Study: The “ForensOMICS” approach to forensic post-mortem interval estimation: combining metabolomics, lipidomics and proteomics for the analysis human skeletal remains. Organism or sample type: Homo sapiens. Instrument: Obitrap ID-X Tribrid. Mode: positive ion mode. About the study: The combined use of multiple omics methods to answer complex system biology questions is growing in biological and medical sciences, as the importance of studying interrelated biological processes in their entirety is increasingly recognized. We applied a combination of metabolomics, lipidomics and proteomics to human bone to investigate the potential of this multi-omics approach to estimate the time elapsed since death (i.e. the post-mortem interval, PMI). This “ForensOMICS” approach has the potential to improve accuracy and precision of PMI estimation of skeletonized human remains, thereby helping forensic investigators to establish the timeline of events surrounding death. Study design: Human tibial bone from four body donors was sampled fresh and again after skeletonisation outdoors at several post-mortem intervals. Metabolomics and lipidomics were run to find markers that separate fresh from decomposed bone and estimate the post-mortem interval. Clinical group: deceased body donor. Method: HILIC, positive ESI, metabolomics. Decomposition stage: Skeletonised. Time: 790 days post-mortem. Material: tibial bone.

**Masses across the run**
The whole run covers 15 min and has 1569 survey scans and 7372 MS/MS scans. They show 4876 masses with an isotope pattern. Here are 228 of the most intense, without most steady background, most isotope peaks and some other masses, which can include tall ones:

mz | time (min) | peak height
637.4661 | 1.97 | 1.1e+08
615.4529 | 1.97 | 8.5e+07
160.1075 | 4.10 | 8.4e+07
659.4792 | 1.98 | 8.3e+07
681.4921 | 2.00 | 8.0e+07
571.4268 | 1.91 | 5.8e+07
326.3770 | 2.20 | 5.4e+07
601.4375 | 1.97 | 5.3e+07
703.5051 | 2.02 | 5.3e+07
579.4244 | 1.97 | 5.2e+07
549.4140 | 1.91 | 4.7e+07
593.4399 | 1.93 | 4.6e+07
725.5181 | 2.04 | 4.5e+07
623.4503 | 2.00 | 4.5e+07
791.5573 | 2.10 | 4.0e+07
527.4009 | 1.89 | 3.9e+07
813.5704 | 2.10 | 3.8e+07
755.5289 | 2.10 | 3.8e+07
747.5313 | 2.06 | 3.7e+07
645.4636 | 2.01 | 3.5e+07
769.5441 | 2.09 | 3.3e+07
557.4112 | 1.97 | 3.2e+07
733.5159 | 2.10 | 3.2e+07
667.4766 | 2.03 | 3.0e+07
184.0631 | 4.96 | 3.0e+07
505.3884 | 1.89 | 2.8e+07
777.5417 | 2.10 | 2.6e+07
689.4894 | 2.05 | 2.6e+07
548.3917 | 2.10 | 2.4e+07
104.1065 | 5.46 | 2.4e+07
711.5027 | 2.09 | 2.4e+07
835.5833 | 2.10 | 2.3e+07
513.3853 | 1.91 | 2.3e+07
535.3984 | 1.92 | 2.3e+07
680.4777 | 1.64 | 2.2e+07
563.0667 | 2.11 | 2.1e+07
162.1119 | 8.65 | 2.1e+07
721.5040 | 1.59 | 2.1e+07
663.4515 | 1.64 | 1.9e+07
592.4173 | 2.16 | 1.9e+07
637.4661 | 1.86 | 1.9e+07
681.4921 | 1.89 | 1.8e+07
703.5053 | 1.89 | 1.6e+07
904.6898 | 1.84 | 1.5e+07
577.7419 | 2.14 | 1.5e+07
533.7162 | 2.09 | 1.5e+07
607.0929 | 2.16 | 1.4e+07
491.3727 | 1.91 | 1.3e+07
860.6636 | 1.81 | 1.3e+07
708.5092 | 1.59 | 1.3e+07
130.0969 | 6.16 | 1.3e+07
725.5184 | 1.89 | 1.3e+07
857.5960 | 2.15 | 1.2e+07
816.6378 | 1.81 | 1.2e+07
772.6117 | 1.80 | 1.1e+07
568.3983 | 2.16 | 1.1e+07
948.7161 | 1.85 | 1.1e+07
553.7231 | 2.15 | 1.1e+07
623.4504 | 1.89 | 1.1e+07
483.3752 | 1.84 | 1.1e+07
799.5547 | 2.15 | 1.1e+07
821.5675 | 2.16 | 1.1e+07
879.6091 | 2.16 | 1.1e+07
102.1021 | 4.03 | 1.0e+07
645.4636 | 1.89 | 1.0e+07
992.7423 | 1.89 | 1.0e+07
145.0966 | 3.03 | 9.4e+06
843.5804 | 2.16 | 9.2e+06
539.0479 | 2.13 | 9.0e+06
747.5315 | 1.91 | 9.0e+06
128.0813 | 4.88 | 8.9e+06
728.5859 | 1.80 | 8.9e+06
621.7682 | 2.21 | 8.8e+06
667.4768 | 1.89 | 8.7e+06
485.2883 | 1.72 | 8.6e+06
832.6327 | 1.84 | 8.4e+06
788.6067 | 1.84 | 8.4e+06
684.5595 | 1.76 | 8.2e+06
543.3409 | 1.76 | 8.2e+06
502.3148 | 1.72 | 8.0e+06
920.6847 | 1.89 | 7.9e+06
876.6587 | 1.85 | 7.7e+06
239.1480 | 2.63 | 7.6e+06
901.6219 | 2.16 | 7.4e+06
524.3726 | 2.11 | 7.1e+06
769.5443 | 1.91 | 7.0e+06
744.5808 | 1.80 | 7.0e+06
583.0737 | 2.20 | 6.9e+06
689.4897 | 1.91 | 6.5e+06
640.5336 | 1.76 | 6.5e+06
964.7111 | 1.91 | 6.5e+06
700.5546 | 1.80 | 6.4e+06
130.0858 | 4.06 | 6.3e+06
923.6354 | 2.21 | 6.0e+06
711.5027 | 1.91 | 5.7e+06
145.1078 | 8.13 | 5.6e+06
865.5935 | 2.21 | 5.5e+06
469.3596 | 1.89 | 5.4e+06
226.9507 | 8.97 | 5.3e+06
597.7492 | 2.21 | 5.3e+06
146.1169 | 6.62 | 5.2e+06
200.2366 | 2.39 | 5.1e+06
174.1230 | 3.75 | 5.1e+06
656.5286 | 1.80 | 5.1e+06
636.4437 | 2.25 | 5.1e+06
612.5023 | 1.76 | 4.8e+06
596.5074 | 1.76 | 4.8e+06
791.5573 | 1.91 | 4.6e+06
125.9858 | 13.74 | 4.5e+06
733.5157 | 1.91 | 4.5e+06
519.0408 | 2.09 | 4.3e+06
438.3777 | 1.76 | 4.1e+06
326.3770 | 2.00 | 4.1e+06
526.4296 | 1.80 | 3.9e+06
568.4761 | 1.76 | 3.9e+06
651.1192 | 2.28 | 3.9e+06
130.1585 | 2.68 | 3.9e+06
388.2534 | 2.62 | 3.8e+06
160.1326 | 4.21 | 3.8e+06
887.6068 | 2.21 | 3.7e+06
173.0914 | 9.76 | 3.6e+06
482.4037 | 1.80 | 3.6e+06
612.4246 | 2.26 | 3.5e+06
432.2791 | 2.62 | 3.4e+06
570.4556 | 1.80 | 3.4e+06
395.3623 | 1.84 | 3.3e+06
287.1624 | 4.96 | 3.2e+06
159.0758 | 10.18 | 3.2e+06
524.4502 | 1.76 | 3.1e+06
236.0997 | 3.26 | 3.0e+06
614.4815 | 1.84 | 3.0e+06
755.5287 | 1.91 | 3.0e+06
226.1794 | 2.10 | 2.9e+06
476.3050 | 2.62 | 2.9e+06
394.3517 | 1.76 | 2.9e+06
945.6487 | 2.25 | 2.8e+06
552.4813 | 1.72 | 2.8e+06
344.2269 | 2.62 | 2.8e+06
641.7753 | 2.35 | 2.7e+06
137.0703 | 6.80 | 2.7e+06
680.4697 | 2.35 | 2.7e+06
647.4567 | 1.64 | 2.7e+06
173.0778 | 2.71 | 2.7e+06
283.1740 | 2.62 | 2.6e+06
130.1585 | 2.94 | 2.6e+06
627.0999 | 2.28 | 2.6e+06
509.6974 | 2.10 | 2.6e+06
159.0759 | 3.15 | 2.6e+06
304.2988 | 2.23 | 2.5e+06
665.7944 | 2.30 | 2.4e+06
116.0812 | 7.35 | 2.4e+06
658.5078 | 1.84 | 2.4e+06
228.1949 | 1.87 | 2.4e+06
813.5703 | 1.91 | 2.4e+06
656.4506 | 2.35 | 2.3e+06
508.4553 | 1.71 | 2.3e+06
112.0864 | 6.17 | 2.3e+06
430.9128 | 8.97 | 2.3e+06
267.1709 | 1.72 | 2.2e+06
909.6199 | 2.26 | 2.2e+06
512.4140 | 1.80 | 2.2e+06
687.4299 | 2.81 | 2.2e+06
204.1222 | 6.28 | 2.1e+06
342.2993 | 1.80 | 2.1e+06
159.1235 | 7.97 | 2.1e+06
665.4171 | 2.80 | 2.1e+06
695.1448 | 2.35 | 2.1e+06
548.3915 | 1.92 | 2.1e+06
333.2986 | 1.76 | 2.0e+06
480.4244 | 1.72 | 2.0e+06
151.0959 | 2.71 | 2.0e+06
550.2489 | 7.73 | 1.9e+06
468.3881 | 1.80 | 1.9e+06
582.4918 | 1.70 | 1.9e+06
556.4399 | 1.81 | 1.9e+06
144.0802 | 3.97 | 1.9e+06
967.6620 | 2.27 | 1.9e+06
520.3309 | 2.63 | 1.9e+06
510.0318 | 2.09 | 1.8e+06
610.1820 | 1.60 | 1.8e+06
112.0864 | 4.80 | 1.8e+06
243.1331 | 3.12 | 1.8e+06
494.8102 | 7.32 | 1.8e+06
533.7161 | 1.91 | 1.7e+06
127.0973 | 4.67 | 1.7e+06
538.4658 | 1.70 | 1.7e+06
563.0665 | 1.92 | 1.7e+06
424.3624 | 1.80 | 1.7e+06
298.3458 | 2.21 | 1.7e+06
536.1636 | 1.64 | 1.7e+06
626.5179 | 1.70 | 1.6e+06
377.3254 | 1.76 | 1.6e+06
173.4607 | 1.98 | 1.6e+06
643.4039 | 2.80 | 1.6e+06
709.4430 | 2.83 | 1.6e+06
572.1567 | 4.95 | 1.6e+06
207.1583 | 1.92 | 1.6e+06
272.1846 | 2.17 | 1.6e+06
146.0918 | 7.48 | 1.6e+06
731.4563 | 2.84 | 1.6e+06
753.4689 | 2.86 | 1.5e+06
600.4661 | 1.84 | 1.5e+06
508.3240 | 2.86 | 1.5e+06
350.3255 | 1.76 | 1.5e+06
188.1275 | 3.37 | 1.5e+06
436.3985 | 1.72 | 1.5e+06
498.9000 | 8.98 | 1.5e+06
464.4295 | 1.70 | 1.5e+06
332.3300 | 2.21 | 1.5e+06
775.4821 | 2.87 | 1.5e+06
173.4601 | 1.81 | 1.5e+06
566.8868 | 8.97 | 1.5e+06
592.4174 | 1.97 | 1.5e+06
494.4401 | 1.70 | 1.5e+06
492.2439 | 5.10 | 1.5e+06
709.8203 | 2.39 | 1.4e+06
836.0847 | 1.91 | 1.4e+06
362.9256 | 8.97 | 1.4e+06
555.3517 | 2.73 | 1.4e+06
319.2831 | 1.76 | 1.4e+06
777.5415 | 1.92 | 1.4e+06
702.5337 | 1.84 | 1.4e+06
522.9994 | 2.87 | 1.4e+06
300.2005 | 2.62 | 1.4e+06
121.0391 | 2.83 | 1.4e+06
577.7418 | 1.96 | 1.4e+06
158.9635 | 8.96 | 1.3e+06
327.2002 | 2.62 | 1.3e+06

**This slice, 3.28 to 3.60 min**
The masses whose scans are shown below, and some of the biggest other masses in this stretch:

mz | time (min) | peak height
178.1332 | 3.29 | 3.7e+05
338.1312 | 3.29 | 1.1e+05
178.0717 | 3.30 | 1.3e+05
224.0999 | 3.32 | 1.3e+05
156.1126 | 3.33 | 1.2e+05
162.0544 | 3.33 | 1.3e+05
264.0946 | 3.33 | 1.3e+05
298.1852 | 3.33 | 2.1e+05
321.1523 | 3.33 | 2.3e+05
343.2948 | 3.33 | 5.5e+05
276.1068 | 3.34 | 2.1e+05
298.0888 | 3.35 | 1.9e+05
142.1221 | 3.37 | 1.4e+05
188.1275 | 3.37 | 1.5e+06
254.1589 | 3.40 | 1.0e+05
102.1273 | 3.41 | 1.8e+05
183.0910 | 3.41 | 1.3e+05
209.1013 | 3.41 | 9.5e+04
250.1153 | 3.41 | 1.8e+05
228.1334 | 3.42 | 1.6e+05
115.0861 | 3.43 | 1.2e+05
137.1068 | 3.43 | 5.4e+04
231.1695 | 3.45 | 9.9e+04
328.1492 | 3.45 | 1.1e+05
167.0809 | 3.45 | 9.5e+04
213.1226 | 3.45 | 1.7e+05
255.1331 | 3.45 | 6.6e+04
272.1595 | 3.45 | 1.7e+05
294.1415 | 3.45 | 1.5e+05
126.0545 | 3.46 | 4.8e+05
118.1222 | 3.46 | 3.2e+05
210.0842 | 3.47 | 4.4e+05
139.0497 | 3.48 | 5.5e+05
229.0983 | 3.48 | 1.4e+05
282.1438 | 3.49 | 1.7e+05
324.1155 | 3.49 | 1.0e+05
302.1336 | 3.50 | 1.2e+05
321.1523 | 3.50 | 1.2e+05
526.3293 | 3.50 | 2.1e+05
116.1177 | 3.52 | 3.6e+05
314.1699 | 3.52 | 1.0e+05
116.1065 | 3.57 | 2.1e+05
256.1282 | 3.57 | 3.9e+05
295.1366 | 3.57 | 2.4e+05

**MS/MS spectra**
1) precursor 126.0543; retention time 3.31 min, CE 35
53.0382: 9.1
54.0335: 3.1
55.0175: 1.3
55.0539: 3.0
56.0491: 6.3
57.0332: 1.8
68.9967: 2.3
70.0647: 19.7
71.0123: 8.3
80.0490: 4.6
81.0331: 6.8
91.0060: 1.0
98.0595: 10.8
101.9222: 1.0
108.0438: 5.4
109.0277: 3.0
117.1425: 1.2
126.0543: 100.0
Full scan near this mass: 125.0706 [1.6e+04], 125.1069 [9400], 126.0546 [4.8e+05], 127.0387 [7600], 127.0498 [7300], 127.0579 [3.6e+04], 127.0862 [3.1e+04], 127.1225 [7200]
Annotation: Composition C6H8NO2+; not identified further. Estimated probability 1.00.
Assigned peaks:
- 53.0382 C4H5+ (loss of C2H3NO2)
- 54.0335 C3H4N+ (loss of C3H4O2)
- 55.0175 C3H3O+ (loss of C3H5NO)
- 55.0539 C4H7+ (loss of C2HNO2)
- 56.0491 C3H6N+ (loss of C3H2O2)
- 57.0332 C3H5O+ (loss of C3H3NO)
- 68.9967 C3HO2+ (loss of C3H7N)
- 70.0647 C4H8N+ (loss of C2O2)
- 71.0123 C3H3O2+ (loss of C3H5N)
- 80.0490 C5H6N+ (loss of CH2O2)
- 81.0331 C5H5O+ (loss of CH3NO)
- 98.0595 C5H8NO+ (loss of CO)
- 108.0438 C6H6NO+ (loss of H2O)
- 109.0277 C6H5O2+ (loss of NH3)
- 126.0543 precursor

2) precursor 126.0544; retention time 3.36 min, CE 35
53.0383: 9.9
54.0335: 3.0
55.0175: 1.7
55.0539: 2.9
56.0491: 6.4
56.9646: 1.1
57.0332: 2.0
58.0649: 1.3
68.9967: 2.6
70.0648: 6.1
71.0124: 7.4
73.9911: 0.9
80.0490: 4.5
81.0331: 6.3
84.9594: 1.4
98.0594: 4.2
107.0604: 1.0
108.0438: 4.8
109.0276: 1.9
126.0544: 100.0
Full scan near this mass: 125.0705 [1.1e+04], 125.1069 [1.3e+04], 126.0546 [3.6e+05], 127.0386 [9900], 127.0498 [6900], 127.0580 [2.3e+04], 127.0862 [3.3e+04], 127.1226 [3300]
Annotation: Composition C6H8NO2+; not identified further. Estimated probability 1.00.
Assigned peaks:
- 53.0383 C4H5+ (loss of C2H3NO2)
- 54.0335 C3H4N+ (loss of C3H4O2)
- 55.0175 C3H3O+ (loss of C3H5NO)
- 55.0539 C4H7+ (loss of C2HNO2)
- 56.0491 C3H6N+ (loss of C3H2O2)
- 57.0332 C3H5O+ (loss of C3H3NO)
- 68.9967 C3HO2+ (loss of C3H7N)
- 70.0648 C4H8N+ (loss of C2O2)
- 71.0124 C3H3O2+ (loss of C3H5N)
- 80.0490 C5H6N+ (loss of CH2O2)
- 81.0331 C5H5O+ (loss of CH3NO)
- 98.0594 C5H8NO+ (loss of CO)
- 108.0438 C6H6NO+ (loss of H2O)
- 109.0276 C6H5O2+ (loss of NH3)
- 126.0544 precursor

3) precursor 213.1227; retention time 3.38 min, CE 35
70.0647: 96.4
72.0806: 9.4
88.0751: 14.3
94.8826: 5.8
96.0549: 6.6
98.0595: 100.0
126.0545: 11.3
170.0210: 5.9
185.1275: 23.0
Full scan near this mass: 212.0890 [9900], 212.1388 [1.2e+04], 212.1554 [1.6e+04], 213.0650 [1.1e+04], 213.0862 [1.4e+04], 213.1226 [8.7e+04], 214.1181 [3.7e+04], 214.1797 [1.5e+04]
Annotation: Ion C10H17N2O3+, likely [M+H]+ of C10H16N2O3; structure open. Estimated probability 0.97.
Assigned peaks:
- 70.0647 C4H8N+
- 72.0806 C4H10N+
- 88.0751 C4H10NO+
- 98.0595 C5H8NO+
- 126.0545 C6H8NO2+ (loss of C4H9NO)
- 185.1275 C9H17N2O2+ (loss of CO)
Ranked candidates for C10H16N2O3 [M+H]+:
- 2-(morpholine-4-carbonyl)pyrrolidine-1-carbaldehyde, O=CN1CCCC1C(=O)N1CCOCC1 31%
- none of these 69%

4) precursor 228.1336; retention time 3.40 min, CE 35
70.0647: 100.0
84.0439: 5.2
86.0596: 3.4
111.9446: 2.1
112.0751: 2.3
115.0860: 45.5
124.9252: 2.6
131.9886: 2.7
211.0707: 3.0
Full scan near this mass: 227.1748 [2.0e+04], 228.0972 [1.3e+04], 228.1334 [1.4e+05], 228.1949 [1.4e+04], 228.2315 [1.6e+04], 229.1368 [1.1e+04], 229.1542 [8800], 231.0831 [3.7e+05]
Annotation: Tentatively 1-[2-(propanoylamino)acetyl]pyrrolidine-2-carboxamide, CCC(=O)NCC(=O)N1CCCC1C(N)=O or a related isomer (C10H17N3O3, [M+H]+). Estimated probability 0.51. Class: Carboxylic acids and derivatives.
Assigned peaks:
- 70.0647 C4H8N+
- 84.0439 C4H6NO+
- 115.0860 C5H11N2O+

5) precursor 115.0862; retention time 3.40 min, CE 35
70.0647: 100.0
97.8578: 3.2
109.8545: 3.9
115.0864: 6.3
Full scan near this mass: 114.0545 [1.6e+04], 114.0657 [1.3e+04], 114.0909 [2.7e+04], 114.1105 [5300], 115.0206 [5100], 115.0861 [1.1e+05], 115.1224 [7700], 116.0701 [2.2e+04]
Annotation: Ion C5H11N2O+, likely [M+H]+ of C5H10N2O; structure open. This scan alone may not settle the call. Estimated probability 0.72.
Assigned peaks:
- 70.0647 C4H8N+ (loss of CH3NO)
- 115.0864 precursor
Ranked candidates for C5H10N2O [M+H]+:
- prolinamide, NC(=O)C1CCCN1 10%
- 3-aminopiperidin-2-one, NC1CCCNC1=O 4%
- none of these 86%

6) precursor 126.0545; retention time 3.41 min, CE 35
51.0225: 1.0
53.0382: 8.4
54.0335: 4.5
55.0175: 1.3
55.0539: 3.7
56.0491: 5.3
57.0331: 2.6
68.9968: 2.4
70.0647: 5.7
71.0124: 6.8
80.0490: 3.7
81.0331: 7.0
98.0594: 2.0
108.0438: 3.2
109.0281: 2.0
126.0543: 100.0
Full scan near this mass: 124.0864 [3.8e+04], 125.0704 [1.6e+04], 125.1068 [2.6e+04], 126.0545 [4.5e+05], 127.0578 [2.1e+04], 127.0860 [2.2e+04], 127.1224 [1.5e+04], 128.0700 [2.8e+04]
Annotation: Composition C6H8NO2+; not identified further. Estimated probability 1.00.
Assigned peaks:
- 51.0225 C4H3+ (loss of C2H5NO2)
- 53.0382 C4H5+ (loss of C2H3NO2)
- 54.0335 C3H4N+ (loss of C3H4O2)
- 55.0175 C3H3O+ (loss of C3H5NO)
- 55.0539 C4H7+ (loss of C2HNO2)
- 56.0491 C3H6N+ (loss of C3H2O2)
- 57.0331 C3H5O+ (loss of C3H3NO)
- 68.9968 C3HO2+ (loss of C3H7N)
- 70.0647 C4H8N+ (loss of C2O2)
- 71.0124 C3H3O2+ (loss of C3H5N)
- 80.0490 C5H6N+ (loss of CH2O2)
- 81.0331 C5H5O+ (loss of CH3NO)
- 98.0594 C5H8NO+ (loss of CO)
- 108.0438 C6H6NO+ (loss of H2O)
- 109.0281 C6H5O2+ (loss of NH3)
- 126.0543 precursor

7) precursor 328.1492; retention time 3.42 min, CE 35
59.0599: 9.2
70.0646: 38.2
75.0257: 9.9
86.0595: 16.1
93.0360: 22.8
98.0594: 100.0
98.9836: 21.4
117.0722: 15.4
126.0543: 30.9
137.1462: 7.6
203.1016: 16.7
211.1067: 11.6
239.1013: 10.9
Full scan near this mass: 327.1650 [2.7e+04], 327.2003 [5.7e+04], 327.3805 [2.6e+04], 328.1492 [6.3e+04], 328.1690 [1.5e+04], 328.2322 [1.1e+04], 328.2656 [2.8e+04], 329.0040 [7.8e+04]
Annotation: Ion C14H22N3O6+, likely [M+H]+ of C14H21N3O6; structure open. Estimated probability 0.98.
Assigned peaks:
- 59.0599 C2H7N2+
- 70.0646 C4H8N+
- 86.0595 C4H8NO+
- 98.0594 C5H8NO+
- 126.0543 C6H8NO2+
- 203.1016 C8H15N2O4+
- 211.1067 C10H15N2O3+
- 239.1013 C11H15N2O4+ (loss of C3H7NO2)
Ranked candidates for C14H21N3O6 [M+H]+:
- CC(NC(=O)C1CC(O)CN1C(=O)C1CCCN1C=O)C(=O)O (in silico) 22%
- none of these 78%

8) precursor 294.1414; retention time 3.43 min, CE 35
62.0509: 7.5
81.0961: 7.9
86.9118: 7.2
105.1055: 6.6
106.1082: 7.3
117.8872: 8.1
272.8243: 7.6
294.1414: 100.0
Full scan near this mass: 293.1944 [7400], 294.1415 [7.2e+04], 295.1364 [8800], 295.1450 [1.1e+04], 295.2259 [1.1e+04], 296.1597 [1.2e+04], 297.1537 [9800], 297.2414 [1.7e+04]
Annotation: Composition C12H21N3NaO4+; not identified further. This ion alone may not settle the call.

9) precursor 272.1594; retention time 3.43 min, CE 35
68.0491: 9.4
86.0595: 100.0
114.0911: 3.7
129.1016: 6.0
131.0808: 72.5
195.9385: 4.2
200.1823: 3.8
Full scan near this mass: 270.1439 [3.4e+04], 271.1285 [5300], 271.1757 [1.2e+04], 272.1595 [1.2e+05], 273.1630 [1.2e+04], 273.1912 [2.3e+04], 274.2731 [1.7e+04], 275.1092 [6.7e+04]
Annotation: Ion C12H22N3O4+, likely [M+H]+ of C12H21N3O4; structure open. Estimated probability 1.00.
Assigned peaks:
- 68.0491 C4H6N+
- 86.0595 C4H8NO+
- 129.1016 C6H13N2O+
- 131.0808 C5H11N2O2+

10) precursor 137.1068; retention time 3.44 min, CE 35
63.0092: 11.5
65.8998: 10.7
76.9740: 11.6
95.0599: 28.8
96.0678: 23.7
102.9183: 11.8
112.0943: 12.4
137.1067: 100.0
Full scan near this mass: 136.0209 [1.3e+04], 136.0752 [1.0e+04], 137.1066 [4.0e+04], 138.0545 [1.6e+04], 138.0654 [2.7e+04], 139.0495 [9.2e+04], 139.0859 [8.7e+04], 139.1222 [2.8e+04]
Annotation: Ion C8H13N2+, likely [M+H]+ of C8H12N2; structure open. Estimated probability 0.76.
Assigned peaks:
- 63.0092 C4HN+•
- 95.0599 C5H7N2+ (loss of C3H6)
- 137.1067 precursor
Ranked candidates for C8H12N2 [M+H]+:
- 2-(cyclopropylmethyl)-1-methylimidazole, Cn1ccnc1CC1CC1 11%
- none of these 89%

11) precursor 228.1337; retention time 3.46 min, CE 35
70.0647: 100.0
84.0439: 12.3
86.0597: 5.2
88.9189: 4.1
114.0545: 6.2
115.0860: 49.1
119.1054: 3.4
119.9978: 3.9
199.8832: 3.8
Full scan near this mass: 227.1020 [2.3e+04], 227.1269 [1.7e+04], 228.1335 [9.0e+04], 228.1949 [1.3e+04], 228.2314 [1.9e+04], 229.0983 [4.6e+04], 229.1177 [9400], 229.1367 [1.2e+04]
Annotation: Tentatively 1-[2-(propanoylamino)acetyl]pyrrolidine-2-carboxamide, CCC(=O)NCC(=O)N1CCCC1C(N)=O or a related isomer (C10H17N3O3, [M+H]+). Estimated probability 0.51.
Assigned peaks:
- 70.0647 C4H8N+
- 84.0439 C4H6NO+
- 86.0597 C4H8NO+
- 114.0545 C5H8NO2+
- 115.0860 C5H11N2O+

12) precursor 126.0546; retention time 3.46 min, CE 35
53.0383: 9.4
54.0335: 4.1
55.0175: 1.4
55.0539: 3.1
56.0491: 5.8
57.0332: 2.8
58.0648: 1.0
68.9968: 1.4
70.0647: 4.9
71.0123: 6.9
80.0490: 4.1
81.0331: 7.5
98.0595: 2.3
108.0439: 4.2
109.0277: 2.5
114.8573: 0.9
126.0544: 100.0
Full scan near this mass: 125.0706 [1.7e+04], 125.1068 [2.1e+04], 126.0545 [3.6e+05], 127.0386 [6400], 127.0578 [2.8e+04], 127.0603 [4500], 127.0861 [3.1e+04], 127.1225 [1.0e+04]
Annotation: Composition C6H8NO2+; not identified further. Estimated probability 1.00.
Assigned peaks:
- 53.0383 C4H5+ (loss of C2H3NO2)
- 54.0335 C3H4N+ (loss of C3H4O2)
- 55.0175 C3H3O+ (loss of C3H5NO)
- 55.0539 C4H7+ (loss of C2HNO2)
- 56.0491 C3H6N+ (loss of C3H2O2)
- 57.0332 C3H5O+ (loss of C3H3NO)
- 68.9968 C3HO2+ (loss of C3H7N)
- 70.0647 C4H8N+ (loss of C2O2)
- 71.0123 C3H3O2+ (loss of C3H5N)
- 80.0490 C5H6N+ (loss of CH2O2)
- 81.0331 C5H5O+ (loss of CH3NO)
- 98.0595 C5H8NO+ (loss of CO)
- 108.0439 C6H6NO+ (loss of H2O)
- 109.0277 C6H5O2+ (loss of NH3)
- 126.0544 precursor

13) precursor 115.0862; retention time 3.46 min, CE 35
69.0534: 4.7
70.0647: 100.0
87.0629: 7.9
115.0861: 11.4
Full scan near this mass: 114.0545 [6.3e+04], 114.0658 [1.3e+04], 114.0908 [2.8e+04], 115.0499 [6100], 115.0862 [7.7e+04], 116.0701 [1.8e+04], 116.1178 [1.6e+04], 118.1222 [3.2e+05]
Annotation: Composition C5H11N2O+; not identified further. May be an in-source fragment. Estimated probability 1.00.
Assigned peaks:
- 70.0647 C4H8N+ (loss of CH3NO)
- 115.0861 precursor

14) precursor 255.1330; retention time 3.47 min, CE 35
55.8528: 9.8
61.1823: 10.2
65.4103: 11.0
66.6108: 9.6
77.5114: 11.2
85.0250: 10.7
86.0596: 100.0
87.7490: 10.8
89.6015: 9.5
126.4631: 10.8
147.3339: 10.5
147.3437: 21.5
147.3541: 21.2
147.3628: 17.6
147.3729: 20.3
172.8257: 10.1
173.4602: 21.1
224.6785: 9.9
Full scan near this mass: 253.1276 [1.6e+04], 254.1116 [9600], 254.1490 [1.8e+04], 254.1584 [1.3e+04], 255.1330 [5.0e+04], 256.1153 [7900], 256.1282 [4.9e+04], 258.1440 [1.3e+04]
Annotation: Best ion formula, uncertain: C12H19N2O4+. Much of the strong signal is not assigned to this ion.

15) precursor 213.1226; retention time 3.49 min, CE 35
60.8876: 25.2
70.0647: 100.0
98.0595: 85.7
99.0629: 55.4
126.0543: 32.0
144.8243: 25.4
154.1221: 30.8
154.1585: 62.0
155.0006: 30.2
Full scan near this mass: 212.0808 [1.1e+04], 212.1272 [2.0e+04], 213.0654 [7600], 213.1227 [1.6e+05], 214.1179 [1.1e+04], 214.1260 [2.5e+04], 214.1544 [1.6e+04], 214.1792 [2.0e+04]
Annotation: Best ion formula, uncertain: C10H17N2O3+. Estimated probability 0.85.
Assigned peaks:
- 70.0647 C4H8N+
- 98.0595 C5H8NO+
- 126.0543 C6H8NO2+ (loss of C4H9NO)
- 154.1221 C9H16NO+ (loss of CHNO2)

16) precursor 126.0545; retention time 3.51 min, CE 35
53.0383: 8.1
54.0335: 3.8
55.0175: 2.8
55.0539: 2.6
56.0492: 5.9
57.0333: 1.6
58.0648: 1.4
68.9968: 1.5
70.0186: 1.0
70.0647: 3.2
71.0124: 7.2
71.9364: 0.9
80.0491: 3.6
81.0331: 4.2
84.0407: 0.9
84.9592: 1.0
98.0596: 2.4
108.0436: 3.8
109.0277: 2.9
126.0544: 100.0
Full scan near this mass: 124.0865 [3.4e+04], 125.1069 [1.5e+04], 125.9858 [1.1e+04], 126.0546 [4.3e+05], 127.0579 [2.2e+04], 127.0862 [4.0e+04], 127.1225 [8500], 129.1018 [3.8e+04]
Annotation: Composition C6H8NO2+; not identified further. Estimated probability 1.00.
Assigned peaks:
- 53.0383 C4H5+ (loss of C2H3NO2)
- 54.0335 C3H4N+ (loss of C3H4O2)
- 55.0175 C3H3O+ (loss of C3H5NO)
- 55.0539 C4H7+ (loss of C2HNO2)
- 56.0492 C3H6N+ (loss of C3H2O2)
- 57.0333 C3H5O+ (loss of C3H3NO)
- 68.9968 C3HO2+ (loss of C3H7N)
- 70.0647 C4H8N+ (loss of C2O2)
- 71.0124 C3H3O2+ (loss of C3H5N)
- 80.0491 C5H6N+ (loss of CH2O2)
- 81.0331 C5H5O+ (loss of CH3NO)
- 98.0596 C5H8NO+ (loss of CO)
- 108.0436 C6H6NO+ (loss of H2O)
- 109.0277 C6H5O2+ (loss of NH3)
- 126.0544 precursor

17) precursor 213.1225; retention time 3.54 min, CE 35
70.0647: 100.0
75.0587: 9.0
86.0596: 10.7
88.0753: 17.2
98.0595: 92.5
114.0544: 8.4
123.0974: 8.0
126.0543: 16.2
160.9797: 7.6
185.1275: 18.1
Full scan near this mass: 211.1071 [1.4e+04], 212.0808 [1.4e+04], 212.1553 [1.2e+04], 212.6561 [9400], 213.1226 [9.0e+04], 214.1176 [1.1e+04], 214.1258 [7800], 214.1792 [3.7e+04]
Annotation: Ion C10H17N2O3+, likely [M+H]+ of C10H16N2O3; structure open. Estimated probability 0.97. Class: Carboxylic acids and derivatives.
Assigned peaks:
- 70.0647 C4H8N+
- 86.0596 C4H8NO+
- 88.0753 C4H10NO+
- 98.0595 C5H8NO+
- 114.0544 C5H8NO2+ (loss of C5H9NO)
- 126.0543 C6H8NO2+ (loss of C4H9NO)
- 185.1275 C9H17N2O2+ (loss of CO)
Ranked candidates for C10H16N2O3 [M+H]+:
- 2-(morpholine-4-carbonyl)pyrrolidine-1-carbaldehyde, O=CN1CCCC1C(=O)N1CCOCC1 31%
- none of these 69%

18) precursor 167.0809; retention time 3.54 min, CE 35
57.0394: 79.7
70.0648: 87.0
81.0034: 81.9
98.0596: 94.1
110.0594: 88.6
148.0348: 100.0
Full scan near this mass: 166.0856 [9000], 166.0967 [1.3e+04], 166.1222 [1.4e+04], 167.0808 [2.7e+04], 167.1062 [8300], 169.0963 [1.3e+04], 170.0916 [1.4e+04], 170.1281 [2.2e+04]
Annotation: Best ion formula, uncertain: C8H11N2O2+. Estimated probability 0.68.
Assigned peaks:
- 70.0648 C4H8N+ (loss of C4H3NO2)
- 98.0596 C5H8NO+ (loss of C3H3NO)
- 110.0594 C6H8NO+ (loss of C2H3NO)

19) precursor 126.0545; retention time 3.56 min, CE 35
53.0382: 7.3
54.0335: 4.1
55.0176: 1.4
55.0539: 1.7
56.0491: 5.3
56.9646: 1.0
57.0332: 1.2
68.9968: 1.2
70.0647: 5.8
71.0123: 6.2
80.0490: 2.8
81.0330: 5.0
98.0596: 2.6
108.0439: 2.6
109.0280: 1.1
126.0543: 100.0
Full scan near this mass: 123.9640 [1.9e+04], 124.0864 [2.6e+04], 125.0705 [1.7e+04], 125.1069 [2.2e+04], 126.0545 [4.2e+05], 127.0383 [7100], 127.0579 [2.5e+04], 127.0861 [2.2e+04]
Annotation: Composition C6H8NO2+; not identified further. May be an in-source fragment. Estimated probability 1.00.
Assigned peaks:
- 53.0382 C4H5+ (loss of C2H3NO2)
- 54.0335 C3H4N+ (loss of C3H4O2)
- 55.0176 C3H3O+ (loss of C3H5NO)
- 55.0539 C4H7+ (loss of C2HNO2)
- 56.0491 C3H6N+ (loss of C3H2O2)
- 57.0332 C3H5O+ (loss of C3H3NO)
- 68.9968 C3HO2+ (loss of C3H7N)
- 70.0647 C4H8N+ (loss of C2O2)
- 71.0123 C3H3O2+ (loss of C3H5N)
- 80.0490 C5H6N+ (loss of CH2O2)
- 81.0330 C5H5O+ (loss of CH3NO)
- 98.0596 C5H8NO+ (loss of CO)
- 108.0439 C6H6NO+ (loss of H2O)
- 109.0280 C6H5O2+ (loss of NH3)
- 126.0543 precursor

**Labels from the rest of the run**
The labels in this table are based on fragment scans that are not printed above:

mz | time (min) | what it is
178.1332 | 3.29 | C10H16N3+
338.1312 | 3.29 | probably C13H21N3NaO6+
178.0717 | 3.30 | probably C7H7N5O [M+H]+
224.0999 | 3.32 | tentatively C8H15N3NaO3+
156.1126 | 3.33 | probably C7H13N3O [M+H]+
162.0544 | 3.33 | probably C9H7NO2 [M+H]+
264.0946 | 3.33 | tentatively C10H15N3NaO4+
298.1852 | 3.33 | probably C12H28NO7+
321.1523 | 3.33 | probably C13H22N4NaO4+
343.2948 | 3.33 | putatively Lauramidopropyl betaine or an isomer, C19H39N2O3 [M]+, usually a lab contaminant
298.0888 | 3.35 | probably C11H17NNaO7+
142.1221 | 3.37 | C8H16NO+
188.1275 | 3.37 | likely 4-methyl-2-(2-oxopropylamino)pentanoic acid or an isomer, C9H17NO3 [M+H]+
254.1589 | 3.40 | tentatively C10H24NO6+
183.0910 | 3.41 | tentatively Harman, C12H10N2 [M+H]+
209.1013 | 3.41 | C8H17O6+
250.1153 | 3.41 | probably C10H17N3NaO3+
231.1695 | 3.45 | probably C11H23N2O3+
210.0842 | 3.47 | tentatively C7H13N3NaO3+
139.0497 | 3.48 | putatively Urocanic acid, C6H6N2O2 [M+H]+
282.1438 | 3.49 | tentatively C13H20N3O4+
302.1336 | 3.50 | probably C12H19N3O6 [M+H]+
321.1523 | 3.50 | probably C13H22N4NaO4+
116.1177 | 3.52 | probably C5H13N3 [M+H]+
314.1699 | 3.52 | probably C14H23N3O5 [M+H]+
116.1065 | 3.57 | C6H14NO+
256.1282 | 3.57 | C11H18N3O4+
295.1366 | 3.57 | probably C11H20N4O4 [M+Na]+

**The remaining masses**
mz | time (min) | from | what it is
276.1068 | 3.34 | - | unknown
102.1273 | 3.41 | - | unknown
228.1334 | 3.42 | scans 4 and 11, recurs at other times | tentatively 1-[2-(propanoylamino)acetyl]pyrrolidine-2-carboxamide or an isomer, C10H17N3O3 [M+H]+ (perhaps background, or a peak's tail)
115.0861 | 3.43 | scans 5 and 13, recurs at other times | probably C5H10N2O [M+H]+ (perhaps background, or a peak's tail)
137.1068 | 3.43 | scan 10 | probably C8H12N2 [M+H]+
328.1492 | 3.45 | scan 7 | probably C14H21N3O6 [M+H]+
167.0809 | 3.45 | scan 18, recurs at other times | tentatively C8H11N2O2+ (perhaps background, or a peak's tail)
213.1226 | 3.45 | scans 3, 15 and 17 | probably C10H16N2O3 [M+H]+
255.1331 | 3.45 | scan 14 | tentatively C12H19N2O4+ (the spectrum may be mixed)
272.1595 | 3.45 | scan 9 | probably C12H21N3O4 [M+H]+
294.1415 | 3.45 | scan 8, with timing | probably [M+Na]+ of the molecule that gives 272.1595 (C12H21N3O4)
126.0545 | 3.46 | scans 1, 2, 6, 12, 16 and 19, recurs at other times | C6H8NO2+ (perhaps background, or a peak's tail)
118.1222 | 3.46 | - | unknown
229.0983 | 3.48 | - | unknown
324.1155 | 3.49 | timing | probably [M+Na]+ of the molecule that gives 302.1336 (C12H19N3O6)
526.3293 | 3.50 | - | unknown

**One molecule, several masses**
- At 3.45 min, 2 masses probably come from one molecule, C12H21N3O4: 272.1595 [M+H]+ and 294.1415 [M+Na]+.
- At 3.50 min, 2 masses probably come from one molecule, C12H19N3O6: 302.1336 [M+H]+ and 324.1155 [M+Na]+.